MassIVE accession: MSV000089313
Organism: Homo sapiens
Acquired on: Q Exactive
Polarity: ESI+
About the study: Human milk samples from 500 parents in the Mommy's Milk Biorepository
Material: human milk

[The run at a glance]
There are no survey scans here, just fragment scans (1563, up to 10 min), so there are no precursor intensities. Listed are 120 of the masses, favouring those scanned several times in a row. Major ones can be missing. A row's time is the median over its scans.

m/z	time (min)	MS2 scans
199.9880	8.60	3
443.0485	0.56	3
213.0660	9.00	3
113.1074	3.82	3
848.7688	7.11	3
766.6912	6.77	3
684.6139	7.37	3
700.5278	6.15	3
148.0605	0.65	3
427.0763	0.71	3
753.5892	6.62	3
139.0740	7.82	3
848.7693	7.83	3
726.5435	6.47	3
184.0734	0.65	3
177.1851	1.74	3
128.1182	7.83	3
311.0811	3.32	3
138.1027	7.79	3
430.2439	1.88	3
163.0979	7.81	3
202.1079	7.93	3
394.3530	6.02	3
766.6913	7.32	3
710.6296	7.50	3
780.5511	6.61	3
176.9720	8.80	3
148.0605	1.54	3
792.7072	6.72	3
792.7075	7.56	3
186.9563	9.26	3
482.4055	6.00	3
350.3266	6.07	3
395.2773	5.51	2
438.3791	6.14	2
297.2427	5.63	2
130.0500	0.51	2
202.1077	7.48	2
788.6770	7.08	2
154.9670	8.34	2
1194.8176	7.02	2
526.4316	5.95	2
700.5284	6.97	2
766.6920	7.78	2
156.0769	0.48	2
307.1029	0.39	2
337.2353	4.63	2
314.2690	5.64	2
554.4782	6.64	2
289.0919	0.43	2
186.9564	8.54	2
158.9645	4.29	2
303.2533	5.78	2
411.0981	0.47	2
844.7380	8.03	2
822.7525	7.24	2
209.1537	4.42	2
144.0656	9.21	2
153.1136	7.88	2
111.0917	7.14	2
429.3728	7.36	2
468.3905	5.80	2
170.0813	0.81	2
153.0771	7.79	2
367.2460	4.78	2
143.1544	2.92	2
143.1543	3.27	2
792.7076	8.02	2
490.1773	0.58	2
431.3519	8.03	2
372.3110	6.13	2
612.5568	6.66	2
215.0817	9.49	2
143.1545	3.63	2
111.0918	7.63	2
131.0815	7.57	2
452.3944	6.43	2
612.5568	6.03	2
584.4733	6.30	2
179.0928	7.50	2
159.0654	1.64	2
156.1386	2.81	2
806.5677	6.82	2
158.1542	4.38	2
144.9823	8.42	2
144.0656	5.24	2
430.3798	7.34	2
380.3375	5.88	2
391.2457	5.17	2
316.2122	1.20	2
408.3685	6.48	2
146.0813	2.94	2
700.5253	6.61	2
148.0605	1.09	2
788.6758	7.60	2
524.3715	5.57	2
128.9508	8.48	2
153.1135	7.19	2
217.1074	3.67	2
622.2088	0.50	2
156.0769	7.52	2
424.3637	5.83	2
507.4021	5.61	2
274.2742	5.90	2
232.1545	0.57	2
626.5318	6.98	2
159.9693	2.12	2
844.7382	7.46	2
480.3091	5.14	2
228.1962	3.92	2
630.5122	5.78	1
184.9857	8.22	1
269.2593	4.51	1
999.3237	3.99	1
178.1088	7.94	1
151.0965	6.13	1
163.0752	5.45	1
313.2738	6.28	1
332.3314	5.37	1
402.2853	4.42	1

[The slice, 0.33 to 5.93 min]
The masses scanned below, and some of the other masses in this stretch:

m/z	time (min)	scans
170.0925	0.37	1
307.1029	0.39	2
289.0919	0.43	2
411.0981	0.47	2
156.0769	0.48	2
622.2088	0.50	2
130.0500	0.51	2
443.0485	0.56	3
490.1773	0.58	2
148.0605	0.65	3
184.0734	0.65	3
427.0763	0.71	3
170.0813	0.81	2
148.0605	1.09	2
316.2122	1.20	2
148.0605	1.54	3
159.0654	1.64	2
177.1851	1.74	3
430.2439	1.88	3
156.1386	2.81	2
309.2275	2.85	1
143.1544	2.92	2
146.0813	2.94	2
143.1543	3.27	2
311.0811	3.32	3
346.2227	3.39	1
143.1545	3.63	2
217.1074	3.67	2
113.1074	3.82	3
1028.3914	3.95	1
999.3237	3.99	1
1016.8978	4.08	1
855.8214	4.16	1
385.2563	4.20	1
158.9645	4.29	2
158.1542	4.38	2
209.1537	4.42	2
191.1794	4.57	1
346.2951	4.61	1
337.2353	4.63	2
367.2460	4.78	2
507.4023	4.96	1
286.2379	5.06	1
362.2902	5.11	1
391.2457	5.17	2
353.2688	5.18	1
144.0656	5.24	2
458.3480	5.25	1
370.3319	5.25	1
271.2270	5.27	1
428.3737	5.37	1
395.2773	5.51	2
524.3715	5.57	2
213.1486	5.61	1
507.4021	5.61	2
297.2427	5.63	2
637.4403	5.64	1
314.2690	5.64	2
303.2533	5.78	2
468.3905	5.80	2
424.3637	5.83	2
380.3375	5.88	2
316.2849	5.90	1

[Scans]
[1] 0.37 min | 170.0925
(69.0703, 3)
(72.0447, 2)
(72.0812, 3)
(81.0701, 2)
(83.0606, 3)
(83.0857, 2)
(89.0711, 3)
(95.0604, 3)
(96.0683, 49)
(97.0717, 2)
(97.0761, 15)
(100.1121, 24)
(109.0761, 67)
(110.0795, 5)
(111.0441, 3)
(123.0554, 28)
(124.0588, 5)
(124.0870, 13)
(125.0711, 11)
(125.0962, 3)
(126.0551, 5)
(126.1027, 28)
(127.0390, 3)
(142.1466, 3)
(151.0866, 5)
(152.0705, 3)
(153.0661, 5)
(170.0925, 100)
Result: Likely formula C7H11N3O2 ([M+H]+, ion C7H12N3O2+).
Annotated peaks:
- 83.0606 C4H7N2+ (C3H5NO2 lost)
- 95.0604 C5H7N2+ (C2H5NO2 lost)
- 97.0761 C5H9N2+ (C2H3NO2 lost)
- 109.0761 C6H9N2+ (CH3NO2 lost)
- 111.0441 C6H7O2+ (CH5N3 lost)
- 123.0554 C6H7N2O+ (CH5NO lost)
- 124.0870 C6H10N3+ (CH2O2 lost)
- 125.0711 C6H9N2O+ (CH3NO lost)
- 126.0551 C6H8NO2+ (CH4N2 lost)
- 126.1027 C6H12N3+ (CO2 lost)
- 153.0661 C7H9N2O2+ (NH3 lost)
- 170.0925 C7H12N3O2+ (precursor)
Possible structures for C7H11N3O2 [M+H]+ (probability):
- 3-methylhistidine, Cn1cncc1CC(N)C(=O)O 0.48
- 1-Methyl-L-histidine, Cn1cnc(CC(N)C(=O)O)c1 0.08
- none of these 0.44

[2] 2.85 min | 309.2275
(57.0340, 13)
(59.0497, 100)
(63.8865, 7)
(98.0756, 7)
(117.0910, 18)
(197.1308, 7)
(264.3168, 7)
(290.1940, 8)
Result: Likely formula C15H32O6 ([M+H]+, ion C15H33O6+).
Annotated peaks:
- 57.0340 C3H5O+
- 59.0497 C3H7O+
- 117.0910 C6H13O2+ (C9H20O4 lost)
Possible structures for C15H32O6 [M+H]+ (probability):
- PPG (5), CC(O)COC(C)COC(C)COC(C)COC(C)CO 0.28
- CC(O)COCC(C)OC(C)COCC(C)OC(C)CO 0.08
- CC(O)COC(C)COCC(C)OCC(C)OCC(C)O 0.04
- OCCCOCCCOCCCOCCCOCCCO 0.03
- none of these 0.57

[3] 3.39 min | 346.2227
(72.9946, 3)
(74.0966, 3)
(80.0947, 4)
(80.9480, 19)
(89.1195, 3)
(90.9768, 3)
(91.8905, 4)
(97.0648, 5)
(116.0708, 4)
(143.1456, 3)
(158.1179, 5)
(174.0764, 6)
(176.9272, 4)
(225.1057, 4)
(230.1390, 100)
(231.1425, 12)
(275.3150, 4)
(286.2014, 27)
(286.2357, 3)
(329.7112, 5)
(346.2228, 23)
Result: Tentative composition C17H32NO6+. This spectrum alone may not be enough to confirm it.
Annotated peaks:
- 97.0648 C6H9O+
- 158.1179 C8H16NO2+ (C9H16O4 lost)
- 174.0764 C7H12NO4+ (C10H20O2 lost)
- 230.1390 C11H20NO4+ (C6H12O2 lost)
- 286.2014 C15H28NO4+ (C2H4O2 lost)
- 346.2228 C17H32NO6+ (precursor)
Possible structures for C17H31NO6 [M+H]+ (probability):
- CC(O)C(NC(=O)CCCCCCCCCCCC(=O)O)C(=O)O 0.23
- COC(=O)CCCCCCCCCCC(=O)NC(C(=O)O)C(C)O 0.04
- none of these 0.73

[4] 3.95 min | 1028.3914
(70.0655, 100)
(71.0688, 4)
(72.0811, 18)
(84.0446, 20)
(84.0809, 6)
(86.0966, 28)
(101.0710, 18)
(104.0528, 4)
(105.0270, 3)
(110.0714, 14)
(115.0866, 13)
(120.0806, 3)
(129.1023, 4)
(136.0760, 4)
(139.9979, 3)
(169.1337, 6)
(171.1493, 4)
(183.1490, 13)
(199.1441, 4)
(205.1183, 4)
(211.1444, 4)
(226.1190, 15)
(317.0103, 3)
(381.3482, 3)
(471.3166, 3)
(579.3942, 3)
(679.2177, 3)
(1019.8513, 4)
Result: Fragments with one fitting formula: 169.1337 C9H17N2O+, 115.0866 C5H11N2O+, 110.0714 C5H8N3+, 101.0710 C4H9N2O+, 86.0966 C5H12N+, 84.0809 C5H10N+, 84.0446 C4H6NO+, 72.0811 C4H10N+, 70.0655 C4H8N+. Often a marker: 86.0966 (leucine or isoleucine immonium), 84.0446 (glutamate or glutamine fragment), 70.0655 (proline immonium); isomers are possible. No formula scored well. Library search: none.

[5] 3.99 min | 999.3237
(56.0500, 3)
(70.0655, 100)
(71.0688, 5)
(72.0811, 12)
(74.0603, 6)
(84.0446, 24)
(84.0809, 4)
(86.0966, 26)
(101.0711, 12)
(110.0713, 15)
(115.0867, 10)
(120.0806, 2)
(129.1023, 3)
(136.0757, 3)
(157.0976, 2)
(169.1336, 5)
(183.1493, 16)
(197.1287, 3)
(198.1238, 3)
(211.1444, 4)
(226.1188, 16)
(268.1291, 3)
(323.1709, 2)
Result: Fragments with one fitting formula: 169.1336 C9H17N2O+, 115.0867 C5H11N2O+, 110.0713 C5H8N3+, 101.0711 C4H9N2O+, 86.0966 C5H12N+, 84.0446 C4H6NO+, 74.0603 C3H8NO+, 72.0811 C4H10N+, 70.0655 C4H8N+. Often a marker: 86.0966 (leucine or isoleucine immonium), 84.0446 (glutamate or glutamine fragment), 70.0655 (proline immonium); isomers are possible. No formula scored well. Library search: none.

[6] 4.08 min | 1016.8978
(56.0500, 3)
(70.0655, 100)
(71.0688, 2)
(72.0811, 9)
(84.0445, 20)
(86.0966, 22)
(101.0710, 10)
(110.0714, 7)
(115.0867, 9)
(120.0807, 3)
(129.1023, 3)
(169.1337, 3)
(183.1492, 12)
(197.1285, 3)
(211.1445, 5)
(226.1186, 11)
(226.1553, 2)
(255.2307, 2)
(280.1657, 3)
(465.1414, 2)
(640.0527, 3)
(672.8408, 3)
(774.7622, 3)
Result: Fragments with one fitting formula: 115.0867 C5H11N2O+, 110.0714 C5H8N3+, 101.0710 C4H9N2O+, 86.0966 C5H12N+, 84.0445 C4H6NO+, 72.0811 C4H10N+, 70.0655 C4H8N+. Often a marker: 86.0966 (leucine or isoleucine immonium), 84.0445 (glutamate or glutamine fragment), 70.0655 (proline immonium); isomers are possible. No formula scored well. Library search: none.

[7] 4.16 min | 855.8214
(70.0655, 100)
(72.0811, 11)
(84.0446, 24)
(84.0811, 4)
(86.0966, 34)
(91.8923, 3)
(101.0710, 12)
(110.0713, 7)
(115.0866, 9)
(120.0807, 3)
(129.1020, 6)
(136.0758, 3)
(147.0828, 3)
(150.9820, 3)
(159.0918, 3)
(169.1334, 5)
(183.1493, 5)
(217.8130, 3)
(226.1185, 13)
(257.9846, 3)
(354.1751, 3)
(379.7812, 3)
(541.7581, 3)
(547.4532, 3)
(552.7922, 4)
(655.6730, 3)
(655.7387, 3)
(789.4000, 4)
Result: Fragments with one fitting formula: 129.1020 C6H13N2O+, 115.0866 C5H11N2O+, 110.0713 C5H8N3+, 101.0710 C4H9N2O+, 86.0966 C5H12N+, 84.0446 C4H6NO+, 72.0811 C4H10N+, 70.0655 C4H8N+. Often a marker: 86.0966 (leucine or isoleucine immonium), 84.0446 (glutamate or glutamine fragment), 70.0655 (proline immonium); isomers are possible. No formula scored well. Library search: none.

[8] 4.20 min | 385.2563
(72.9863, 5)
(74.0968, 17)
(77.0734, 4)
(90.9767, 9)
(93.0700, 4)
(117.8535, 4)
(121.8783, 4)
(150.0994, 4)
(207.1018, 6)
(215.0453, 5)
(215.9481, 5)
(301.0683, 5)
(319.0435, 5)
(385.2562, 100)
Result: Fragments with one fitting formula: 93.0700 C7H9+, 74.0968 C4H12N+. No formula scored well. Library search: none.

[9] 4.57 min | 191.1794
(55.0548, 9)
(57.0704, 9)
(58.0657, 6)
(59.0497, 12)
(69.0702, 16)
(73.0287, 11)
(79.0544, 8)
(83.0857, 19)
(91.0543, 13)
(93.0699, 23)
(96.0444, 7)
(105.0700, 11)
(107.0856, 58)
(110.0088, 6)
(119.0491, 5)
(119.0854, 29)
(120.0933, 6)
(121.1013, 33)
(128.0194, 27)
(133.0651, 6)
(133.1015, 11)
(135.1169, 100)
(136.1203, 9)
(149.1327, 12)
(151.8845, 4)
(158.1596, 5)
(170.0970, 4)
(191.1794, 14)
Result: Composition C14H23+; not identified further. Possibly formed in the source.
Annotated peaks:
- 55.0548 C4H7+ (C10H16 lost)
- 57.0704 C4H9+ (C10H14 lost)
- 69.0702 C5H9+ (C9H14 lost)
- 79.0544 C6H7+ (C8H16 lost)
- 83.0857 C6H11+ (C8H12 lost)
- 91.0543 C7H7+ (C7H16 lost)
- 93.0699 C7H9+ (C7H14 lost)
- 105.0700 C8H9+ (C6H14 lost)
- 107.0856 C8H11+ (C6H12 lost)
- 119.0854 C9H11+ (C5H12 lost)
- 121.1013 C9H13+ (C5H10 lost)
- 133.1015 C10H13+ (C4H10 lost)
- 135.1169 C10H15+ (C4H8 lost)
- 149.1327 C11H17+ (C3H6 lost)
- 191.1794 C14H23+ (precursor)

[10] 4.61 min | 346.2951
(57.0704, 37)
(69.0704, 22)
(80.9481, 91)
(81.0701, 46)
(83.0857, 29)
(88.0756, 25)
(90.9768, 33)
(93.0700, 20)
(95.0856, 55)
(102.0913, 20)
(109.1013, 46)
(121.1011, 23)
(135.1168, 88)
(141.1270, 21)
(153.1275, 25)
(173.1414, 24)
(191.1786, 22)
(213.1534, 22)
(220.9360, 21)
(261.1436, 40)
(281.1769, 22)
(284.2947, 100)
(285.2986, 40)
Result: Tentative composition C19H40NO4+. This spectrum alone may not be enough to confirm it.
Annotated peaks:
- 57.0704 C4H9+
- 69.0704 C5H9+
- 81.0701 C6H9+
- 83.0857 C6H11+
- 93.0700 C7H9+
- 95.0856 C7H11+
- 109.1013 C8H13+
- 121.1011 C9H13+
- 135.1168 C10H15+
- 141.1270 C9H17O+
- 153.1275 C10H17O+
- 284.2947 C18H38NO+ (CH2O3 lost)

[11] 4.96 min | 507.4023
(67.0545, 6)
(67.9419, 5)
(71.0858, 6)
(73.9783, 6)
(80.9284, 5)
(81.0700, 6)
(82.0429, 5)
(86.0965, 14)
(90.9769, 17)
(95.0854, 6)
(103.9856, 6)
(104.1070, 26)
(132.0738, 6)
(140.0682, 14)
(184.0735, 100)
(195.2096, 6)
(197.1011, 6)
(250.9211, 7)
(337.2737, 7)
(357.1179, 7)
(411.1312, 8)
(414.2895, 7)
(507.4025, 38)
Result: Fragments with one fitting formula: 104.1070 C5H14NO+, 95.0854 C7H11+, 86.0965 C5H12N+, 81.0700 C6H9+, 71.0858 C5H11+, 67.0545 C5H7+. Often a marker: 104.1070 (choline); isomers are possible. No formula scored well. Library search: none.

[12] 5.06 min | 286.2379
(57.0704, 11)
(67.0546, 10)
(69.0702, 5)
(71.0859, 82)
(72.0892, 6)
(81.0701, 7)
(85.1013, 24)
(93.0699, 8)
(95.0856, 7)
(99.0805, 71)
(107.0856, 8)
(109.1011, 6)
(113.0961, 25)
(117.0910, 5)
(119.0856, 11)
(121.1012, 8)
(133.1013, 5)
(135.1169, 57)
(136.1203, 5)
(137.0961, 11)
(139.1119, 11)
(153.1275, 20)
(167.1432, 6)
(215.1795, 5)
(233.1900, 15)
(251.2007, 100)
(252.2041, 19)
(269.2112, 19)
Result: Composition C16H32NO3+; not identified further.
Annotated peaks:
- 57.0704 C4H9+
- 67.0546 C5H7+
- 69.0702 C5H9+
- 71.0859 C5H11+
- 81.0701 C6H9+
- 85.1013 C6H13+
- 93.0699 C7H9+
- 95.0856 C7H11+ (C9H21NO3 lost)
- 99.0805 C6H11O+ (C10H21NO2 lost)
- 107.0856 C8H11+
- 109.1011 C8H13+ (C8H19NO3 lost)
- 113.0961 C7H13O+ (C9H19NO2 lost)
- 117.0910 C6H13O2+ (C10H19NO lost)
- 119.0856 C9H11+
- 121.1012 C9H13+
- 133.1013 C10H13+
- 135.1169 C10H15+
- 137.0961 C9H13O+
- 139.1119 C9H15O+ (C7H17NO2 lost)
- 153.1275 C10H17O+ (C6H15NO2 lost)
- 167.1432 C11H19O+ (C5H13NO2 lost)
- 215.1795 C16H23+
- 233.1900 C16H25O+ (2 H2O + NH3 lost)
- 251.2007 C16H27O2+ (H2O + NH3 lost)
- 269.2112 C16H29O3+ (NH3 lost)

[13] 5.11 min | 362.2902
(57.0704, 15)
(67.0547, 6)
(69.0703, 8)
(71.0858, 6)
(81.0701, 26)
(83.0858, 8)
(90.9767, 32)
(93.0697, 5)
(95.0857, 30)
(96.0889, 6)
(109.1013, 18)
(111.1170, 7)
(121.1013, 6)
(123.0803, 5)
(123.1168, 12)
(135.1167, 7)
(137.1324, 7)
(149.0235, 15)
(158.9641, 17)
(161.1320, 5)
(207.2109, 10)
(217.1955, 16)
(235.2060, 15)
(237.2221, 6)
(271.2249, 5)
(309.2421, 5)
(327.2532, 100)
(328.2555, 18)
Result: Likely formula C19H36O5 ([M+NH4]+, ion C19H40NO5+).
Annotated peaks:
- 57.0704 C4H9+
- 67.0547 C5H7+
- 69.0703 C5H9+
- 71.0858 C5H11+
- 81.0701 C6H9+
- 83.0858 C6H11+
- 93.0697 C7H9+
- 95.0857 C7H11+
- 109.1013 C8H13+
- 111.1170 C8H15+
- 121.1013 C9H13+
- 123.0803 C8H11O+
- 123.1168 C9H15+
- 135.1167 C10H15+
- 137.1324 C10H17+
- 161.1320 C12H17+
- 217.1955 C16H25+
- 235.2060 C16H27O+
- 237.2221 C16H29O+
- 309.2421 C19H33O3+ (2 H2O + NH3 lost)
- 327.2532 C19H35O4+ (H2O + NH3 lost)

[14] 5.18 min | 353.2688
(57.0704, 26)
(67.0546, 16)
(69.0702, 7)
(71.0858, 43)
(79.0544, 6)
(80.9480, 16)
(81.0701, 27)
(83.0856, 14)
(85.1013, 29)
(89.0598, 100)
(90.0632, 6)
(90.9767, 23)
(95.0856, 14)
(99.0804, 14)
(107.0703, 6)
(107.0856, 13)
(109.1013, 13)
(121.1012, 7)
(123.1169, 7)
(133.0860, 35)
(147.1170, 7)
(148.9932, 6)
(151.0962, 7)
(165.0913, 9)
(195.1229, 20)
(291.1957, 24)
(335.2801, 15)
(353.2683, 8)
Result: Likely formula C21H36O4 ([M+H]+, ion C21H37O4+).
Annotated peaks:
- 57.0704 C4H9+
- 67.0546 C5H7+
- 69.0702 C5H9+
- 71.0858 C5H11+
- 79.0544 C6H7+
- 81.0701 C6H9+
- 83.0856 C6H11+
- 85.1013 C6H13+
- 95.0856 C7H11+
- 99.0804 C6H11O+
- 107.0703 C4H11O3+
- 107.0856 C8H11+
- 109.1013 C8H13+
- 121.1012 C9H13+
- 123.1169 C9H15+
- 147.1170 C11H15+
- 151.0962 C6H15O4+
- 165.0913 C10H13O2+ (C11H24O2 lost)
- 291.1957 C18H27O3+
- 353.2683 C21H37O4+ (precursor)

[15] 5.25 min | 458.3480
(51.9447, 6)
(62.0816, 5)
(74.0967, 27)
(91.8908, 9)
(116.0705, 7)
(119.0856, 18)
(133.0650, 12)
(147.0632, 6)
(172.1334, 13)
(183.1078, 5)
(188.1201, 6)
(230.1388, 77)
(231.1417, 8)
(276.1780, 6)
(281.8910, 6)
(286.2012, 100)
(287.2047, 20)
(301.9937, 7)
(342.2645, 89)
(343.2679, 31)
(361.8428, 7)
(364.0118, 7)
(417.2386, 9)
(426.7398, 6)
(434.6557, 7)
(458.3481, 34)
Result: Formula candidates: C25H48NO6+, score 0.71. If C25H48NO6+: peaks explained: 342.2645 C19H36NO4+, 286.2012 C15H28NO4+, 230.1388 C11H20NO4+, 172.1334 C9H18NO2+, 133.0650 C9H9O+, 119.0856 C9H11+, 116.0705 C5H10NO2+, 74.0967 C4H12N+. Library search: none.

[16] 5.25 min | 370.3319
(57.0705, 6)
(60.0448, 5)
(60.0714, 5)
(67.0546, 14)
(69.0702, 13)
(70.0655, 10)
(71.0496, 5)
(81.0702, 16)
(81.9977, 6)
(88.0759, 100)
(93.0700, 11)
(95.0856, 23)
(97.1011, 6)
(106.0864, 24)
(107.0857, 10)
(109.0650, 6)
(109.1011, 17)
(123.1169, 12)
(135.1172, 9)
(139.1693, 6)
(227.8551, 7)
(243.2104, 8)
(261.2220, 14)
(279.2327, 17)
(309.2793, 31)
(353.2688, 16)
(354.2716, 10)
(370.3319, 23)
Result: Likely formula C22H43NO3 ([M+H]+, ion C22H44NO3+).
Annotated peaks:
- 57.0705 C4H9+
- 60.0448 C2H6NO+
- 67.0546 C5H7+
- 69.0702 C5H9+
- 70.0655 C4H8N+
- 71.0496 C4H7O+
- 81.0702 C6H9+
- 88.0759 C4H10NO+
- 93.0700 C7H9+
- 95.0856 C7H11+
- 97.1011 C7H13+
- 106.0864 C4H12NO2+
- 107.0857 C8H11+
- 109.0650 C7H9O+
- 109.1011 C8H13+
- 123.1169 C9H15+
- 135.1172 C10H15+
- 309.2793 C20H37O2+ (C2H7NO lost)
- 370.3319 C22H44NO3+ (precursor)

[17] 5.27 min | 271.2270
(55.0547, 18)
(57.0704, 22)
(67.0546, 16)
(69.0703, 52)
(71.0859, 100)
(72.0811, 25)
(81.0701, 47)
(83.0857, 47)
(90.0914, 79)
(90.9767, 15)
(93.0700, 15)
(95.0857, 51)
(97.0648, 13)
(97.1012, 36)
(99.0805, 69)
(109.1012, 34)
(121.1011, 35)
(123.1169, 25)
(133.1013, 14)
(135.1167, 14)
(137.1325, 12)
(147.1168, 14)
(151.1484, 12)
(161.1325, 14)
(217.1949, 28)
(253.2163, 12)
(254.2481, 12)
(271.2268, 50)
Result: Composition C16H31O3+; not identified further.
Annotated peaks:
- 55.0547 C4H7+
- 57.0704 C4H9+
- 67.0546 C5H7+
- 69.0703 C5H9+
- 71.0859 C5H11+
- 81.0701 C6H9+ (C10H22O3 lost)
- 83.0857 C6H11+ (C10H20O3 lost)
- 93.0700 C7H9+
- 95.0857 C7H11+ (C9H20O3 lost)
- 97.0648 C6H9O+ (C10H22O2 lost)
- 97.1012 C7H13+ (C9H18O3 lost)
- 99.0805 C6H11O+ (C10H20O2 lost)
- 109.1012 C8H13+ (C8H18O3 lost)
- 121.1011 C9H13+
- 123.1169 C9H15+ (C7H16O3 lost)
- 133.1013 C10H13+
- 135.1167 C10H15+
- 137.1325 C10H17+ (C6H14O3 lost)
- 147.1168 C11H15+
- 151.1484 C11H19+ (C5H12O3 lost)
- 217.1949 C16H25+ (3 H2O lost)
- 253.2163 C16H29O2+ (H2O lost)
- 271.2268 C16H31O3+ (precursor)

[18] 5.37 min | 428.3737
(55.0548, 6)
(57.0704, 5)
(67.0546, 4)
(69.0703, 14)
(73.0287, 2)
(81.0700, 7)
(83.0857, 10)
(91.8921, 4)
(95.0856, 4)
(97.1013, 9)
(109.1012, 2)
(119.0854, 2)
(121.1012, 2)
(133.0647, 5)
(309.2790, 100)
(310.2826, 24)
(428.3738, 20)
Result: Composition C25H50NO4+; not identified further.
Annotated peaks:
- 55.0548 C4H7+
- 57.0704 C4H9+
- 67.0546 C5H7+
- 69.0703 C5H9+
- 81.0700 C6H9+
- 83.0857 C6H11+
- 95.0856 C7H11+
- 97.1013 C7H13+
- 133.0647 C9H9O+
- 309.2790 C20H37O2+ (C5H13NO2 lost)
- 428.3738 C25H50NO4+ (precursor)
Possible structures for C25H50NO4 [M]+ (probability):
- CCCCCCCCC=CCCCCCCCC(=O)OCC[N+](C)(CCO)CCO 0.21
- CCCCCCCCC=CCCCCCCCC(=O)OCC[N+](C)(C)CC(O)CO 0.04
- none of these 0.75

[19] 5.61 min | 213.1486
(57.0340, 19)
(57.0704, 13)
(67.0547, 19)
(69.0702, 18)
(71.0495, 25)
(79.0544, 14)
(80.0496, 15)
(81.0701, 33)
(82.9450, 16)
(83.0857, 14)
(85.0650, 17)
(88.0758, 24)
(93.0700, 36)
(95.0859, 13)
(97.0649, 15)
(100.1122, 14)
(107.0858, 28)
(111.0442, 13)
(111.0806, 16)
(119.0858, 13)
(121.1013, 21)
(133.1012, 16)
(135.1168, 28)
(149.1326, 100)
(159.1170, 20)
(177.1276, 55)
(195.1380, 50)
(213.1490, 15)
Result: Composition C12H21O3+; not identified further.
Annotated peaks:
- 57.0340 C3H5O+ (C9H16O2 lost)
- 57.0704 C4H9+ (C8H12O3 lost)
- 67.0547 C5H7+ (C7H14O3 lost)
- 69.0702 C5H9+ (C7H12O3 lost)
- 71.0495 C4H7O+ (C8H14O2 lost)
- 79.0544 C6H7+ (C6H14O3 lost)
- 81.0701 C6H9+ (C6H12O3 lost)
- 83.0857 C6H11+ (C6H10O3 lost)
- 85.0650 C5H9O+ (C7H12O2 lost)
- 93.0700 C7H9+ (C5H12O3 lost)
- 95.0859 C7H11+ (C5H10O3 lost)
- 97.0649 C6H9O+ (C6H12O2 lost)
- 107.0858 C8H11+ (C4H10O3 lost)
- 111.0442 C6H7O2+ (C6H14O lost)
- 111.0806 C7H11O+ (C5H10O2 lost)
- 119.0858 C9H11+
- 121.1013 C9H13+ (C3H8O3 lost)
- 133.1012 C10H13+
- 135.1168 C10H15+ (C2H6O3 lost)
- 149.1326 C11H17+ (CH2O2 + H2O lost)
- 159.1170 C12H15+ (3 H2O lost)
- 177.1276 C12H17O+ (2 H2O lost)
- 195.1380 C12H19O2+ (H2O lost)
- 213.1490 C12H21O3+ (precursor)

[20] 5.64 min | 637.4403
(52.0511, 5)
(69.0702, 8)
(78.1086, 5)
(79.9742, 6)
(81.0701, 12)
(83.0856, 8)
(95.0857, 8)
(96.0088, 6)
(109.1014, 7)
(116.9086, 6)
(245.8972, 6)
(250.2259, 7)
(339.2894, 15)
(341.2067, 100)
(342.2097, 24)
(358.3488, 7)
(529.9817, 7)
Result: Fragments with one fitting formula: 109.1014 C8H13+, 95.0857 C7H11+, 83.0856 C6H11+, 81.0701 C6H9+, 69.0702 C5H9+. Formula candidates: C33H62N2NaO8+, score 0.31. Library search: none.

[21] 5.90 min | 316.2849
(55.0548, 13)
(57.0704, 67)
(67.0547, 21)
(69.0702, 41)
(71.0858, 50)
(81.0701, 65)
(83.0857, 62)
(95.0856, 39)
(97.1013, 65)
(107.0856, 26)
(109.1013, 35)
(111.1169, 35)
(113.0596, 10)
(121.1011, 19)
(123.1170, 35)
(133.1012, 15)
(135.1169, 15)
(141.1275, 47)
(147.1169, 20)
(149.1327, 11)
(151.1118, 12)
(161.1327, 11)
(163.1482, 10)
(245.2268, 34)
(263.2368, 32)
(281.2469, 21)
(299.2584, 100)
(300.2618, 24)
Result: Likely formula C18H34O3 ([M+NH4]+, ion C18H38NO3+).
Annotated peaks:
- 55.0548 C4H7+
- 57.0704 C4H9+
- 67.0547 C5H7+
- 69.0702 C5H9+
- 71.0858 C5H11+
- 81.0701 C6H9+
- 83.0857 C6H11+
- 95.0856 C7H11+
- 97.1013 C7H13+
- 107.0856 C8H11+
- 109.1013 C8H13+
- 111.1169 C8H15+
- 113.0596 C6H9O2+
- 121.1011 C9H13+
- 123.1170 C9H15+
- 133.1012 C10H13+
- 135.1169 C10H15+
- 141.1275 C9H17O+ (C9H21NO2 lost)
- 147.1169 C11H15+
- 149.1327 C11H17+
- 151.1118 C10H15O+
- 161.1327 C12H17+
- 163.1482 C12H19+
- 245.2268 C18H29+
- 263.2368 C18H31O+ (2 H2O + NH3 lost)
- 281.2469 C18H33O2+ (H2O + NH3 lost)
- 299.2584 C18H35O3+ (NH3 lost)

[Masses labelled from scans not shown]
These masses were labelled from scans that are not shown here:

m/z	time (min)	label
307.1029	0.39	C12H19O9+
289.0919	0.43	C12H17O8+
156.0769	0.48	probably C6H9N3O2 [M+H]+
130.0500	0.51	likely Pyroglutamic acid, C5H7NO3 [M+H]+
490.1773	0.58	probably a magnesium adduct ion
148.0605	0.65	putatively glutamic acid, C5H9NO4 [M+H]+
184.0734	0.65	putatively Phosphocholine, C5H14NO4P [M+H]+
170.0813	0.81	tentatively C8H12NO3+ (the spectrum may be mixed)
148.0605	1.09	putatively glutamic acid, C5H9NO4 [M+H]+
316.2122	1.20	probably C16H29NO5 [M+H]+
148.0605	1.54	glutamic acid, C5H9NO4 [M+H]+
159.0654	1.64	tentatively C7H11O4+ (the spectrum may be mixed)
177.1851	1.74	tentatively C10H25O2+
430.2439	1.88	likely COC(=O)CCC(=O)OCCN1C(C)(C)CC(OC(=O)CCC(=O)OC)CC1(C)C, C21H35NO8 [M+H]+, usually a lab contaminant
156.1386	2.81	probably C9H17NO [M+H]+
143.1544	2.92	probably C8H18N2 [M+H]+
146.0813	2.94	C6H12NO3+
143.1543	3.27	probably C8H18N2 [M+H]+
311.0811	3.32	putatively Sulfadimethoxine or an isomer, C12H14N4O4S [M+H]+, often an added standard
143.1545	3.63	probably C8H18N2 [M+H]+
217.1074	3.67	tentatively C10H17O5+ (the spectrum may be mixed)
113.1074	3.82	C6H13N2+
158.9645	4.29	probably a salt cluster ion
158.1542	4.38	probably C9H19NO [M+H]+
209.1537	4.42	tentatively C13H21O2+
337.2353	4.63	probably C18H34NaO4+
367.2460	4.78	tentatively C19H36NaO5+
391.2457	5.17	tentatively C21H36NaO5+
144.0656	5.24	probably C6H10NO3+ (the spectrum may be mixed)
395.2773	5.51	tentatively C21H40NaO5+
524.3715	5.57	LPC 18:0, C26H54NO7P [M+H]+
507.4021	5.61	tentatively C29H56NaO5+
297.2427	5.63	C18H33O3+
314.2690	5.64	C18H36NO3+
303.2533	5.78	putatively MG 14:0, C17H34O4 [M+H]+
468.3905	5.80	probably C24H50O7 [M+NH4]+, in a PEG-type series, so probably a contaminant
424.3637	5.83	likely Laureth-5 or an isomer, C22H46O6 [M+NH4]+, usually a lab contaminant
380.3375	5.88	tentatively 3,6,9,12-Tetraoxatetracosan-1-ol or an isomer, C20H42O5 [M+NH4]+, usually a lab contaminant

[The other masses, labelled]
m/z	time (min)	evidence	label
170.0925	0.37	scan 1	probably C7H11N3O2 [M+H]+
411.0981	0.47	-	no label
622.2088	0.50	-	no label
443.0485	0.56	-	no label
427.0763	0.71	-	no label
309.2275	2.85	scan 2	probably C15H32O6 [M+H]+
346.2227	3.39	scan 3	tentatively C17H32NO6+
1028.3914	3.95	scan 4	no label
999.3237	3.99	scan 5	no label
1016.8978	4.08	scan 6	no label
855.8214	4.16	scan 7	no label
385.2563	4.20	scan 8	no label
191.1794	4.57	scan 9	C14H23+
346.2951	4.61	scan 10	tentatively C19H40NO4+
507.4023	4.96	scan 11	no label
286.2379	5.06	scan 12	C16H32NO3+
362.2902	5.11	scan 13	probably C19H36O5 [M+NH4]+
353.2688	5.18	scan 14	probably C21H36O4 [M+H]+
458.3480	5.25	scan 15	no label
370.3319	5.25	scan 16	probably C22H43NO3 [M+H]+
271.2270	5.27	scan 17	C16H31O3+
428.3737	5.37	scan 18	C25H50NO4+
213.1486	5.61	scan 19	C12H21O3+
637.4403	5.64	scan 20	no label
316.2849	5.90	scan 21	probably C18H34O3 [M+NH4]+